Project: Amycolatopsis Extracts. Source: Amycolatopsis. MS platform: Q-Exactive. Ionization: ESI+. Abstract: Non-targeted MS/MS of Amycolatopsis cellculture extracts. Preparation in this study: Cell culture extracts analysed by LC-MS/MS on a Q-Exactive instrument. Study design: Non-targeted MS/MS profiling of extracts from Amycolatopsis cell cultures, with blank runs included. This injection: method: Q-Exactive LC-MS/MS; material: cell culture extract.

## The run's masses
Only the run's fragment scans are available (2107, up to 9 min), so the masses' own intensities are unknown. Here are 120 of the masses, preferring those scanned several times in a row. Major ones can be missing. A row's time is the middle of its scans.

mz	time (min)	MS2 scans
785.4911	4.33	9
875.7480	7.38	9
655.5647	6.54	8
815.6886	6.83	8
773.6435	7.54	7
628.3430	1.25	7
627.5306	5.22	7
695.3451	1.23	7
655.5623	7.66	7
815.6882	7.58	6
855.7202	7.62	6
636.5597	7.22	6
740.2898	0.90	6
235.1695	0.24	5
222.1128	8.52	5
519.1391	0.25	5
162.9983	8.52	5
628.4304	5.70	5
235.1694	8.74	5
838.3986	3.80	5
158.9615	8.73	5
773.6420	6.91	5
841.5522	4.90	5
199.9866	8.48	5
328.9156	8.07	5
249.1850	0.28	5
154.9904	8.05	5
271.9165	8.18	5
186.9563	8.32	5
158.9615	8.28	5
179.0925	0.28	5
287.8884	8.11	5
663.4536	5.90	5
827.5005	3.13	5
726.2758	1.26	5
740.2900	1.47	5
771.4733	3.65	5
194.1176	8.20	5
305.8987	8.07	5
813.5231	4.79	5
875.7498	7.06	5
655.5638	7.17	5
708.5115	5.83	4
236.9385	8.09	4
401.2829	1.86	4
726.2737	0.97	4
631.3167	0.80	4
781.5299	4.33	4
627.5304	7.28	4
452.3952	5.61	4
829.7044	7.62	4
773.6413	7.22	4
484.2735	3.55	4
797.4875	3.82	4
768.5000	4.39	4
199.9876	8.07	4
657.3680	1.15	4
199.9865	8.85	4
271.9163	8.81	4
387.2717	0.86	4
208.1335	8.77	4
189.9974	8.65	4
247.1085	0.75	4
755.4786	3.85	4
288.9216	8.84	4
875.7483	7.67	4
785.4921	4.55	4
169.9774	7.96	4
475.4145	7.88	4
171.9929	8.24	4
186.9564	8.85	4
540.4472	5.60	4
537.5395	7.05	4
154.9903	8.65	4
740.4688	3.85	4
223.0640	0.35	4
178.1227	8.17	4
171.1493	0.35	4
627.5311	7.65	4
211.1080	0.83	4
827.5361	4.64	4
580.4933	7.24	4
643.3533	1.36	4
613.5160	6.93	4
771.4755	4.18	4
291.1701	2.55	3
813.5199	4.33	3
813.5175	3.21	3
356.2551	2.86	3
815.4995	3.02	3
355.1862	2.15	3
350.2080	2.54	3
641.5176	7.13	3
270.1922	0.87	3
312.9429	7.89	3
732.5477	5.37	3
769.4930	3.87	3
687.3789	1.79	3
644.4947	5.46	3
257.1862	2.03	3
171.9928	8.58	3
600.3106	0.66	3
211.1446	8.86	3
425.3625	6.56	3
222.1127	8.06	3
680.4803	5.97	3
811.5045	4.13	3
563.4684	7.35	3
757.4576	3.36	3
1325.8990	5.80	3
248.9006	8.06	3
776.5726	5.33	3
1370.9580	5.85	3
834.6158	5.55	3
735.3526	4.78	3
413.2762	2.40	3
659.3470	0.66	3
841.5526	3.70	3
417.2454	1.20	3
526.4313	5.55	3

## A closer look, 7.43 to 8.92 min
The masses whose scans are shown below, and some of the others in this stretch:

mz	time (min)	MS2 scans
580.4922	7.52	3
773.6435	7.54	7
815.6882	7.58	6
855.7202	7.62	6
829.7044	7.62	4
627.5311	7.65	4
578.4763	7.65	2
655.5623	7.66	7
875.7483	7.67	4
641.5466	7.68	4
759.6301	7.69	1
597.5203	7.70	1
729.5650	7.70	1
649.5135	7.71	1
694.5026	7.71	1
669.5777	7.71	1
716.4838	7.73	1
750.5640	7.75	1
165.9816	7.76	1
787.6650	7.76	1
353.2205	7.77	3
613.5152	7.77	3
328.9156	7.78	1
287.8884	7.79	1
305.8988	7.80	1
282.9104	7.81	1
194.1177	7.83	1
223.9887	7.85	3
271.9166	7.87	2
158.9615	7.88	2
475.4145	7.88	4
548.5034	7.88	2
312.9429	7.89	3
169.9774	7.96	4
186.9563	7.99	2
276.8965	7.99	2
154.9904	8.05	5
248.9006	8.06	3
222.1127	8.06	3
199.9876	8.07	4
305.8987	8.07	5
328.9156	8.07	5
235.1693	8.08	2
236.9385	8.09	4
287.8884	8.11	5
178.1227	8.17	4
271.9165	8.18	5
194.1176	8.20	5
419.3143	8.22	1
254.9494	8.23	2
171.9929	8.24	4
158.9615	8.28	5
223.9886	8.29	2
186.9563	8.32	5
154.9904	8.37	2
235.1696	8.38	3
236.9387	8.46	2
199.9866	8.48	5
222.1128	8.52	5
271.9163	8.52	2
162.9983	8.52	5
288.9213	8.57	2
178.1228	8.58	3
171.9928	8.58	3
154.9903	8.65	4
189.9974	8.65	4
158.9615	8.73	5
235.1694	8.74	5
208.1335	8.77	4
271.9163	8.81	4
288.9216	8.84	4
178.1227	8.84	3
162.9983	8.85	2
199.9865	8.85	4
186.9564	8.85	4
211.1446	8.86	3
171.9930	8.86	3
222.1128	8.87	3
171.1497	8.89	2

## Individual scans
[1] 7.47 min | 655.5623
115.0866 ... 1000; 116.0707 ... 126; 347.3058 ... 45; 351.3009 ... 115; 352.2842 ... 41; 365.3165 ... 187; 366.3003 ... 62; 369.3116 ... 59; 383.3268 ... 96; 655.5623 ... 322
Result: Ion C38H75N2O6+, likely [M+H]+ of C38H74N2O6; structure open. Likely class: Carboxylic acids and derivatives.
Ranked candidates for C38H74N2O6 [M+H]+:
  CC(C)CCCCCCCCCCCC(CC(=O)NC(CCCN)C(=O)O)OC(=O)CC(O)CCCCCCCCCCC(C)C (in silico), p=0.09
  CC(C)CCCCCCCCCCCC(O)CC(=O)NC(CCCNC(=O)CC(O)CCCCCCCCCCC(C)C)C(=O)O (in silico), p=0.03
  other, p=0.88
Fragment ions:
  655.5623: C38H75N2O6+ (precursor)
  383.3268: C22H43N2O3+
  369.3116: C21H41N2O3+
  366.3003: C22H40NO3+
  365.3165: C22H41N2O2+
  352.2842: C21H38NO3+
  351.3009: C21H39N2O2+
  347.3058: C22H39N2O+
  116.0707: C5H10NO2+
  115.0866: C5H11N2O+

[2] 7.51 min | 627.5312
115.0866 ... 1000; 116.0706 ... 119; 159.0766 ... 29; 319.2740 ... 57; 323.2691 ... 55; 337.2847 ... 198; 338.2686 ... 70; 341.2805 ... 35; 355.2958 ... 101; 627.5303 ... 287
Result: Ion C36H71N2O6+, likely [M+H]+ of C36H70N2O6; structure open. Likely class: Carboxylic acids and derivatives.
Fragment ions:
  627.5303: C36H71N2O6+ (precursor)
  355.2958: C20H39N2O3+
  338.2686: C20H36NO3+
  337.2847: C20H37N2O2+
  323.2691: C19H35N2O2+
  319.2740: C20H35N2O+
  116.0706: C5H10NO2+
  115.0866: C5H11N2O+

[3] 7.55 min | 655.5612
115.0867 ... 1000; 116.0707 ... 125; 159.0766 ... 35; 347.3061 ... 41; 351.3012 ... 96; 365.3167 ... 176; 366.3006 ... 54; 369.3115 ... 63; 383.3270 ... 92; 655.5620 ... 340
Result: Ion C38H75N2O6+, likely [M+H]+ of C38H74N2O6; structure open. Likely class: Carboxylic acids and derivatives.
Ranked candidates for C38H74N2O6 [M+H]+:
  CC(C)CCCCCCCCCCCC(CC(=O)NC(CCCN)C(=O)O)OC(=O)CC(O)CCCCCCCCCCC(C)C (in silico), p=0.09
  CC(C)CCCCCCCCCCCC(O)CC(=O)NC(CCCNC(=O)CC(O)CCCCCCCCCCC(C)C)C(=O)O (in silico), p=0.03
  other, p=0.88
Fragment ions:
  655.5620: C38H75N2O6+ (precursor)
  383.3270: C22H43N2O3+
  369.3115: C21H41N2O3+
  366.3006: C22H40NO3+
  365.3167: C22H41N2O2+
  351.3012: C21H39N2O2+
  347.3061: C22H39N2O+
  116.0707: C5H10NO2+
  115.0867: C5H11N2O+

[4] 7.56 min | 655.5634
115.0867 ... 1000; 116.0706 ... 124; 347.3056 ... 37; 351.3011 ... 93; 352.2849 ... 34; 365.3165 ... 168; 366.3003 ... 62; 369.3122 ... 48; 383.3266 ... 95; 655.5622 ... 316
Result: Ion C38H75N2O6+, likely [M+H]+ of C38H74N2O6; structure open.
Ranked candidates for C38H74N2O6 [M+H]+:
  CC(C)CCCCCCCCCCCC(CC(=O)NC(CCCN)C(=O)O)OC(=O)CC(O)CCCCCCCCCCC(C)C (in silico), p=0.09
  CC(C)CCCCCCCCCCCC(O)CC(=O)NC(CCCNC(=O)CC(O)CCCCCCCCCCC(C)C)C(=O)O (in silico), p=0.03
  other, p=0.88
Fragment ions:
  655.5622: C38H75N2O6+ (precursor)
  383.3266: C22H43N2O3+
  369.3122: C21H41N2O3+
  366.3003: C22H40NO3+
  365.3165: C22H41N2O2+
  351.3011: C21H39N2O2+
  116.0706: C5H10NO2+
  115.0867: C5H11N2O+

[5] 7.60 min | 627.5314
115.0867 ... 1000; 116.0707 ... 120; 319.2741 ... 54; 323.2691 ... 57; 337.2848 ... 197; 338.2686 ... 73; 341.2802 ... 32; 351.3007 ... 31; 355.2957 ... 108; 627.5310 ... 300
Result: Ion C36H71N2O6+, likely [M+H]+ of C36H70N2O6; structure open. Likely class: Carboxylic acids and derivatives.
Fragment ions:
  627.5310: C36H71N2O6+ (precursor)
  355.2957: C20H39N2O3+
  338.2686: C20H36NO3+
  337.2848: C20H37N2O2+
  323.2691: C19H35N2O2+
  319.2741: C20H35N2O+
  116.0707: C5H10NO2+
  115.0867: C5H11N2O+

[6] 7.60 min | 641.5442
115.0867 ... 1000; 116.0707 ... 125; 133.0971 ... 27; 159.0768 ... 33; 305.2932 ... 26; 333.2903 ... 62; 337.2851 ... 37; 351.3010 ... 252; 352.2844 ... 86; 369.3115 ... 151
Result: Ion C37H73N2O6+, likely [M+H]+ of C37H72N2O6; structure open. Likely class: Carboxylic acids and derivatives.
Ranked candidates for C37H72N2O6 [M+H]+:
  CCCCCCCCCCCCCC(O)CC(=O)OC(CCCCCCCCCCCCC)CC(=O)NC(CCCN)C(=O)O (in silico), p=0.12
  CC(C)CCCCCCCCCCC(O)CC(=O)OC(CCCCCCCCCCC(C)C)CC(=O)NC(CCCN)C(=O)O (in silico), p=0.05
  other, p=0.83
Fragment ions:
  369.3115: C21H41N2O3+
  352.2844: C21H38NO3+
  351.3010: C21H39N2O2+
  333.2903: C21H37N2O+
  116.0707: C5H10NO2+
  115.0867: C5H11N2O+

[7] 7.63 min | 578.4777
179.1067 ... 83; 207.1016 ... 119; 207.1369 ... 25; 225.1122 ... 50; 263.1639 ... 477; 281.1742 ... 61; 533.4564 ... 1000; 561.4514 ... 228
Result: Ion C35H64NO5+, likely [M+NH4]+ of C35H60O5; structure open.
Fragment ions:
  561.4514: C35H61O5+ (NH3 lost)
  533.4564: C34H61O4+ (CH3NO lost)
  281.1742: C16H25O4+
  263.1639: C16H23O3+
  225.1122: C12H17O4+
  207.1016: C12H15O3+
  179.1067: C11H15O2+

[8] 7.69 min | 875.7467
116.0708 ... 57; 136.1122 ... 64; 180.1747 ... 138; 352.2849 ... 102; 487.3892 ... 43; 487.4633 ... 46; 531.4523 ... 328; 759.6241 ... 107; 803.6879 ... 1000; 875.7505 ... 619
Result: By mass alone: 136.1122 C9H14N+, 116.0708 C5H10NO2+.

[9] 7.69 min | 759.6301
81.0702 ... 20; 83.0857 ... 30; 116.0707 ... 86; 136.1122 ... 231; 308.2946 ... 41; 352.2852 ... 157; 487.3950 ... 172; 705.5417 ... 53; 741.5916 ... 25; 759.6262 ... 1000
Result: By mass alone: 136.1122 C9H14N+, 116.0707 C5H10NO2+, 83.0857 C6H11+, 81.0702 C6H9+.

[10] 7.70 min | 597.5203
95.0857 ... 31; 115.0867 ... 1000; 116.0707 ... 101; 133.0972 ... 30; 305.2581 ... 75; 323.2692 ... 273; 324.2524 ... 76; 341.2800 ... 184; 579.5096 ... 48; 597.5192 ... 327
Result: Ion C35H69N2O5+, likely [M+H]+ of C35H68N2O5; structure open. Likely class: Carboxylic acids and derivatives.
Ranked candidates for C35H68N2O5 [M+H]+:
  CCCCCCCCCCCCCCCC(=O)OC(CCCCCCCCCCC)CC(=O)NC(CCCN)C(=O)O (in silico), p=0.19
  CCCCCCCCCCCCCCCC(=O)OC(CCCCCC)CCCCCCC(=O)NC(CCCN)C(=O)O, p=0.04
  CCCCCCCCCCCCCCCC(=O)NCCCC(NC(=O)CC(O)CCCCCCCCCCC)C(=O)O (in silico), p=0.03
  other, p=0.74
Fragment ions:
  597.5192: C35H69N2O5+ (precursor)
  579.5096: C35H67N2O4+ (H2O lost)
  341.2800: C19H37N2O3+
  324.2524: C19H34NO3+
  323.2692: C19H35N2O2+
  305.2581: C19H33N2O+
  116.0707: C5H10NO2+
  115.0867: C5H11N2O+

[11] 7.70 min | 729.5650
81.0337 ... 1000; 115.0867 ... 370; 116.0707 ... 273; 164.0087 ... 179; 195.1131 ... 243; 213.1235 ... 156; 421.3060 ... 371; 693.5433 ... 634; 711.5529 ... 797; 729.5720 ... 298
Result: Precursor loses H2O to 711.5529, 2 H2O to 693.5433. By mass alone: 116.0707 C5H10NO2+, 115.0867 C5H11N2O+, 81.0337 C5H5O+.

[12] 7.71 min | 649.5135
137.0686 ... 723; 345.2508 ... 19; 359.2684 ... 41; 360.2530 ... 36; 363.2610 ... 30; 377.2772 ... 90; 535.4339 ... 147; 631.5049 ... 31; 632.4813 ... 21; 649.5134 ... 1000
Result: Elutes with scan 2, and together they fit one molecule, C36H70N2O6, as [M+H]+ there and [M+Na]+ here. The ion is then C36H70N2NaO6+.
Fragment ions:
  649.5134: C36H70N2NaO6+ (precursor)
  631.5049: C36H68N2NaO5+ (H2O lost)
  377.2772: C20H38N2NaO3+
  363.2610: C19H36N2NaO3+
  360.2530: C20H35NNaO3+
  359.2684: C20H36N2NaO2+
  137.0686: C5H10N2NaO+

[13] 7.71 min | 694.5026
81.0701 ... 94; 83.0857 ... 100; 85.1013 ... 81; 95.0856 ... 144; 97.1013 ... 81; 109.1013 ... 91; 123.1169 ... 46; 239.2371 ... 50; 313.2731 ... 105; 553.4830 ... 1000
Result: Ion formula C36H73NO9P+; adduct and structure open. Likely class: Glycerophospholipids.
Fragment ions:
  553.4830: C34H65O5+
  313.2731: C19H37O3+
  239.2371: C16H31O+
  123.1169: C9H15+
  109.1013: C8H13+
  97.1013: C7H13+
  95.0856: C7H11+
  85.1013: C6H13+
  83.0857: C6H11+
  81.0701: C6H9+

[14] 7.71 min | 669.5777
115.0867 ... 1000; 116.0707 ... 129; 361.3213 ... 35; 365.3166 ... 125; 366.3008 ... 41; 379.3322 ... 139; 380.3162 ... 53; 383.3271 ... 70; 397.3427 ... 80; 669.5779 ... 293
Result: Ion C39H77N2O6+, likely [M+H]+ of C39H76N2O6; structure open.
Ranked candidates for C39H76N2O6 [M+H]+:
  CCCCCCCCCCCCCCCC(CC(=O)NC(CCCN)C(=O)O)OC(=O)CC(O)CCCCCCCCCCCCC (in silico), p=0.06
  CC(C)CCCCCCCCCCCC(O)CC(=O)OC(CCCCCCCCCCCC(C)C)CC(=O)NC(CCCN)C(=O)O (in silico), p=0.04
  other, p=0.90
Fragment ions:
  669.5779: C39H77N2O6+ (precursor)
  397.3427: C23H45N2O3+
  383.3271: C22H43N2O3+
  380.3162: C23H42NO3+
  379.3322: C23H43N2O2+
  366.3008: C22H40NO3+
  365.3166: C22H41N2O2+
  116.0707: C5H10NO2+
  115.0867: C5H11N2O+

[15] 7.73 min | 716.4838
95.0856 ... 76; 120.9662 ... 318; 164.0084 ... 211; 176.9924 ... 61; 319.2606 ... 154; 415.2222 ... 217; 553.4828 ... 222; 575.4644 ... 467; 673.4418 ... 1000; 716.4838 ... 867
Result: Ion C36H72NNaO9P+, likely [M+Na]+ of C36H72NO9P; structure open. Likely class: Glycerophospholipids.
Fragment ions:
  716.4838: C36H72NNaO9P+ (precursor)
  673.4418: C34H67NaO9P+ (C2H5N lost)
  575.4644: C34H64NaO5+
  415.2222: C19H37NaO6P+
  319.2606: C19H36NaO2+
  176.9924: C3H7NaO5P+
  164.0084: C2H8NNaO4P+
  95.0856: C7H11+

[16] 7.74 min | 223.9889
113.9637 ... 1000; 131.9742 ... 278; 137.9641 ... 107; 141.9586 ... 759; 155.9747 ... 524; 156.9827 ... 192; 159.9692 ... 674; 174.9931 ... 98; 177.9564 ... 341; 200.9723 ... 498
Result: Likely inorganic or metal-containing ion.

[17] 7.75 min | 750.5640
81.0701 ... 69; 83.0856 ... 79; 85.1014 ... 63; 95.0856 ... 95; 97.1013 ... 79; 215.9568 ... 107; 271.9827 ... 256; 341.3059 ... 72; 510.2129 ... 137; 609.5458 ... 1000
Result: Formula candidates: C40H81NO9P+, score 0.65. Top candidate: [M+H]+ of C40H80NO9P. Under C40H81NO9P+: fragments: 609.5458 C38H73O5+, 341.3059 C21H41O3+, 97.1013 C7H13+, 95.0856 C7H11+, 85.1014 C6H13+, 83.0856 C6H11+, 81.0701 C6H9+. Precursor loses C2H8NO4P to 609.5458.

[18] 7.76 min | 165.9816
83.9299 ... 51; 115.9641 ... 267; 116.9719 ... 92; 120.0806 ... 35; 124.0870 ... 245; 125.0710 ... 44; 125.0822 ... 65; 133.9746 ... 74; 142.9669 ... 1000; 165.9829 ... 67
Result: Likely inorganic or metal-containing ion.

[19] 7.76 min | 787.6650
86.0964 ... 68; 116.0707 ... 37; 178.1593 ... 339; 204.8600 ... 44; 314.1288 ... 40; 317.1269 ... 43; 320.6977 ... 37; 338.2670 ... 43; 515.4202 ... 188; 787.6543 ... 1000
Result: By mass alone: 116.0707 C5H10NO2+, 86.0964 C5H12N+. Possible markers: 86.0964 (leucine or isoleucine immonium).

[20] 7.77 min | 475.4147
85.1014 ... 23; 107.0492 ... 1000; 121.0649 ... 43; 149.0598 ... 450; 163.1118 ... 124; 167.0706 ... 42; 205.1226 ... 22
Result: Ion formula C31H55O3+; adduct and structure open.
Fragment ions:
  167.0706: C9H11O3+
  163.1118: C11H15O+
  149.0598: C9H9O2+
  121.0649: C8H9O+
  107.0492: C7H7O+

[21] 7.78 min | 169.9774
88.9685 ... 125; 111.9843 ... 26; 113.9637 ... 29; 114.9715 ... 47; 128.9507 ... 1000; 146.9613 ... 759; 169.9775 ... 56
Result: Likely inorganic or metal-containing ion.

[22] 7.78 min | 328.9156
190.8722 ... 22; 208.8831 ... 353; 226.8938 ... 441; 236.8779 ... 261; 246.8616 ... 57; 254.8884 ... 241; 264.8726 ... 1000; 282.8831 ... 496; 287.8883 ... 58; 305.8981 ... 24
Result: Likely inorganic or metal-containing ion.

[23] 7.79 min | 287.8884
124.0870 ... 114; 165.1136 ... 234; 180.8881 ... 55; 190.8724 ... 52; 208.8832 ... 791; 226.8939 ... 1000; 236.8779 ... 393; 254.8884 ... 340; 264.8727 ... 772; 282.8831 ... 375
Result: Likely inorganic or metal-containing ion.

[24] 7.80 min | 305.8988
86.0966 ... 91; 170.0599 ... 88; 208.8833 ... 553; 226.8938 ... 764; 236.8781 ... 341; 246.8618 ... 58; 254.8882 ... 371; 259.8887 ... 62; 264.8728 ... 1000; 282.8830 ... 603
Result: Likely inorganic or metal-containing ion.

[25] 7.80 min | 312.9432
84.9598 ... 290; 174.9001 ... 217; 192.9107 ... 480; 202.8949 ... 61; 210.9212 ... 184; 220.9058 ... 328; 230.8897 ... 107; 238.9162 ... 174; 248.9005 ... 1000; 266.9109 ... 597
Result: Likely inorganic or metal-containing ion.

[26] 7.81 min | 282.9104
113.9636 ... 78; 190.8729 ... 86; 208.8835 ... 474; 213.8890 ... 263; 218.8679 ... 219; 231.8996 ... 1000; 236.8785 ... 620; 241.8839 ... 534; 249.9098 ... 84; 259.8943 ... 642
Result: Likely inorganic or metal-containing ion.

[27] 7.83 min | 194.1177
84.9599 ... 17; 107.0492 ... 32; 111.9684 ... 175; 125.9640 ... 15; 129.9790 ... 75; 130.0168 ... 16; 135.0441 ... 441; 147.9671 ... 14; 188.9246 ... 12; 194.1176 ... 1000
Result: Ion formula C11H16NO2+; adduct and structure open.
Ranked candidates for C11H16NO2 [M]+:
  (4-carboxyphenyl)methyl-trimethylazanium, C[N+](C)(C)Cc1ccc(C(=O)O)cc1, p=0.37
  other, p=0.63
Fragment ions:
  194.1176: C11H16NO2+ (precursor)
  135.0441: C8H7O2+ (C3H9N lost)
  107.0492: C7H7O+ (C4H9NO lost)

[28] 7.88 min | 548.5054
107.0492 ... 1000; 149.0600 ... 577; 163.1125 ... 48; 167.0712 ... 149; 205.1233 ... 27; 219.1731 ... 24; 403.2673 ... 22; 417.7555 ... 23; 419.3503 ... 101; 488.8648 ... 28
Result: [M+NH4]+ of C35H62O3: Irganox 1076, CCCCCCCCCCCCCCCCCCOC(=O)CCc1cc(C(C)(C)C)c(O)c(C(C)(C)C)c1, or an isomer much like it. Likely class: Fatty Acyls.
Ranked candidates for C35H62O3 [M+NH4]+:
  Irganox 1076, CCCCCCCCCCCCCCCCCCOC(=O)CCc1cc(C(C)(C)C)c(O)c(C(C)(C)C)c1, p=0.41
  other, p=0.59
Fragment ions:
  419.3503: C27H47O3+
  167.0712: C9H11O3+
  163.1125: C11H15O+
  149.0600: C9H9O2+
  107.0492: C7H7O+

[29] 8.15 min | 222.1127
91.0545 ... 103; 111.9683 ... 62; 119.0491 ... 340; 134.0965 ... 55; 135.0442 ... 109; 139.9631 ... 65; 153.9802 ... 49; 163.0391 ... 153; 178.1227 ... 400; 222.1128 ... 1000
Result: Ion formula C12H16NO3+; adduct and structure open.
Fragment ions:
  222.1128: C12H16NO3+ (precursor)
  178.1227: C11H16NO+ (CO2 lost)
  163.0391: C9H7O3+ (C3H9N lost)
  135.0442: C8H7O2+ (C4H9NO lost)
  134.0965: C9H12N+ (C3H4O3 lost)
  119.0491: C8H7O+
  91.0545: C7H7+

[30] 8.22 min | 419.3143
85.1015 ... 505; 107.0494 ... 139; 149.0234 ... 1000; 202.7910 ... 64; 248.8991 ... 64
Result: Ion C26H43O4+, likely [M+H]+ of C26H42O4; structure open. Likely class: Benzene and substituted derivatives.
Fragment ions:
  149.0234: C8H5O3+
  107.0494: C7H7O+
  85.1015: C6H13+

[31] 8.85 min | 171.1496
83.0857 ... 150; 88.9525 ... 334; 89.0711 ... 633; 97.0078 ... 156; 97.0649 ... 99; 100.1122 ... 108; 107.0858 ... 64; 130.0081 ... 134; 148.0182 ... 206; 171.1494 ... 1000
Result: Ion C9H19N2O+, likely [M+H]+ of C9H18N2O; structure open.
Fragment ions:
  171.1494: C9H19N2O+ (precursor)
  107.0858: C8H11+
  100.1122: C6H14N+ (C3H5NO lost)
  97.0649: C6H9O+ (C3H10N2 lost)
  89.0711: C3H9N2O+ (C6H10 lost)
  83.0857: C6H11+ (C3H8N2O lost)

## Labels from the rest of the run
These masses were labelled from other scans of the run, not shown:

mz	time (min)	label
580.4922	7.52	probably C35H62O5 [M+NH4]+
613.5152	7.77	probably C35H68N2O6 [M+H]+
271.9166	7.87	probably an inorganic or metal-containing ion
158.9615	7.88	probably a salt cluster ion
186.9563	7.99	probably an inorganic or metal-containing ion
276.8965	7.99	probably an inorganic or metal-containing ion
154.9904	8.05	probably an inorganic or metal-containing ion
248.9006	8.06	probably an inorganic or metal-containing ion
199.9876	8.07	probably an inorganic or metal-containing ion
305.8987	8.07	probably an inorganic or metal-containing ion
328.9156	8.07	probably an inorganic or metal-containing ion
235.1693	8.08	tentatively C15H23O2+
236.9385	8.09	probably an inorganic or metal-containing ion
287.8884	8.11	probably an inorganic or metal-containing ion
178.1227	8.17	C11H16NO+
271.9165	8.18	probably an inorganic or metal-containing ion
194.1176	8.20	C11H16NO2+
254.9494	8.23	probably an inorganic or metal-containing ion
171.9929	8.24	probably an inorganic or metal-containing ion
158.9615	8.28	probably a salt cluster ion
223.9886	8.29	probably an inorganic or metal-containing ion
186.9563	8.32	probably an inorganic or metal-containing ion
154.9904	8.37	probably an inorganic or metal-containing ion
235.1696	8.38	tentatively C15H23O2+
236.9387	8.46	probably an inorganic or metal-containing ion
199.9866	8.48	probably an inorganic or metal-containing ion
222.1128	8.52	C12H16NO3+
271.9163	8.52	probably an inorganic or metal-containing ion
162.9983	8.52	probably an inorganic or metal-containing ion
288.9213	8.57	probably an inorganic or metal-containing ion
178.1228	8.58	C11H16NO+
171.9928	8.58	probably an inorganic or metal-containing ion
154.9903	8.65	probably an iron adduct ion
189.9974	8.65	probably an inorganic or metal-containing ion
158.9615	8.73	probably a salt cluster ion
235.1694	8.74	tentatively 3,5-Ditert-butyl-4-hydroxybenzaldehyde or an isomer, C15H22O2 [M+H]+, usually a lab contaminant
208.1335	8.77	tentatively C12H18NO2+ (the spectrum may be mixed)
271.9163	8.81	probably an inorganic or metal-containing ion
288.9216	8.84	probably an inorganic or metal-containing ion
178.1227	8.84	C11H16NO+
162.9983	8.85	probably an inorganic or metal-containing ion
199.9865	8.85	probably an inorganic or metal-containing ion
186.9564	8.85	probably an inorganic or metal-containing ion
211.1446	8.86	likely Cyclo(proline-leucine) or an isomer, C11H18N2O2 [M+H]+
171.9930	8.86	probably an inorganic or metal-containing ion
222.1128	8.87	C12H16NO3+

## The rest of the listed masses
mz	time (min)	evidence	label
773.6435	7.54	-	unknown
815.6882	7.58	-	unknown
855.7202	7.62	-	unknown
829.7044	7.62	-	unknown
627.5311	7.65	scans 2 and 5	probably C36H70N2O6 [M+H]+
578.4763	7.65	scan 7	probably C35H60O5 [M+NH4]+
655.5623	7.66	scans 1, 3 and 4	probably C38H74N2O6 [M+H]+
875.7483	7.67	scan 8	unknown
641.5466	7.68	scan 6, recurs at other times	probably C37H72N2O6 [M+H]+ (perhaps background, or a peak's tail)
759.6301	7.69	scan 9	unknown
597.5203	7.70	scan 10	probably C35H68N2O5 [M+H]+
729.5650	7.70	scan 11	unknown
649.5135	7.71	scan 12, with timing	probably [M+Na]+ of the molecule that gives 627.5311 (C36H70N2O6)
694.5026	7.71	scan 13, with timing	probably [M+H]+ of the molecule that gives 716.4838 (C36H72NO9P)
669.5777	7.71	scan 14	probably C39H76N2O6 [M+H]+
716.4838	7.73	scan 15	probably C36H72NO9P [M+Na]+
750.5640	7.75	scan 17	unknown
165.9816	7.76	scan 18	probably an inorganic or metal-containing ion
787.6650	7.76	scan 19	unknown
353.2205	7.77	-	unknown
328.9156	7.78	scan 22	probably an inorganic or metal-containing ion
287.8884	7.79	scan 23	probably an inorganic or metal-containing ion
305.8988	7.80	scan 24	probably an inorganic or metal-containing ion
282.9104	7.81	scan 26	probably an inorganic or metal-containing ion
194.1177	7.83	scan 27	C11H16NO2+
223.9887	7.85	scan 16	probably an inorganic or metal-containing ion
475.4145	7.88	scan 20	C31H55O3+
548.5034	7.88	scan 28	Irganox 1076 or an isomer, C35H62O3 [M+NH4]+, usually a lab contaminant
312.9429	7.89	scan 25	probably an inorganic or metal-containing ion
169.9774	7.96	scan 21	probably an inorganic or metal-containing ion
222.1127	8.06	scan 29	C12H16NO3+
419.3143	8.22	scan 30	probably C26H42O4 [M+H]+
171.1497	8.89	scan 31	probably C9H18N2O [M+H]+

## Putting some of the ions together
- At 7.65 min, 2 masses probably come from one molecule, C36H70N2O6: 627.5311 [M+H]+ and 649.5135 [M+Na]+.
- At 7.73 min, 2 masses probably come from one molecule, C36H72NO9P: 716.4838 [M+Na]+ and 694.5026 [M+H]+.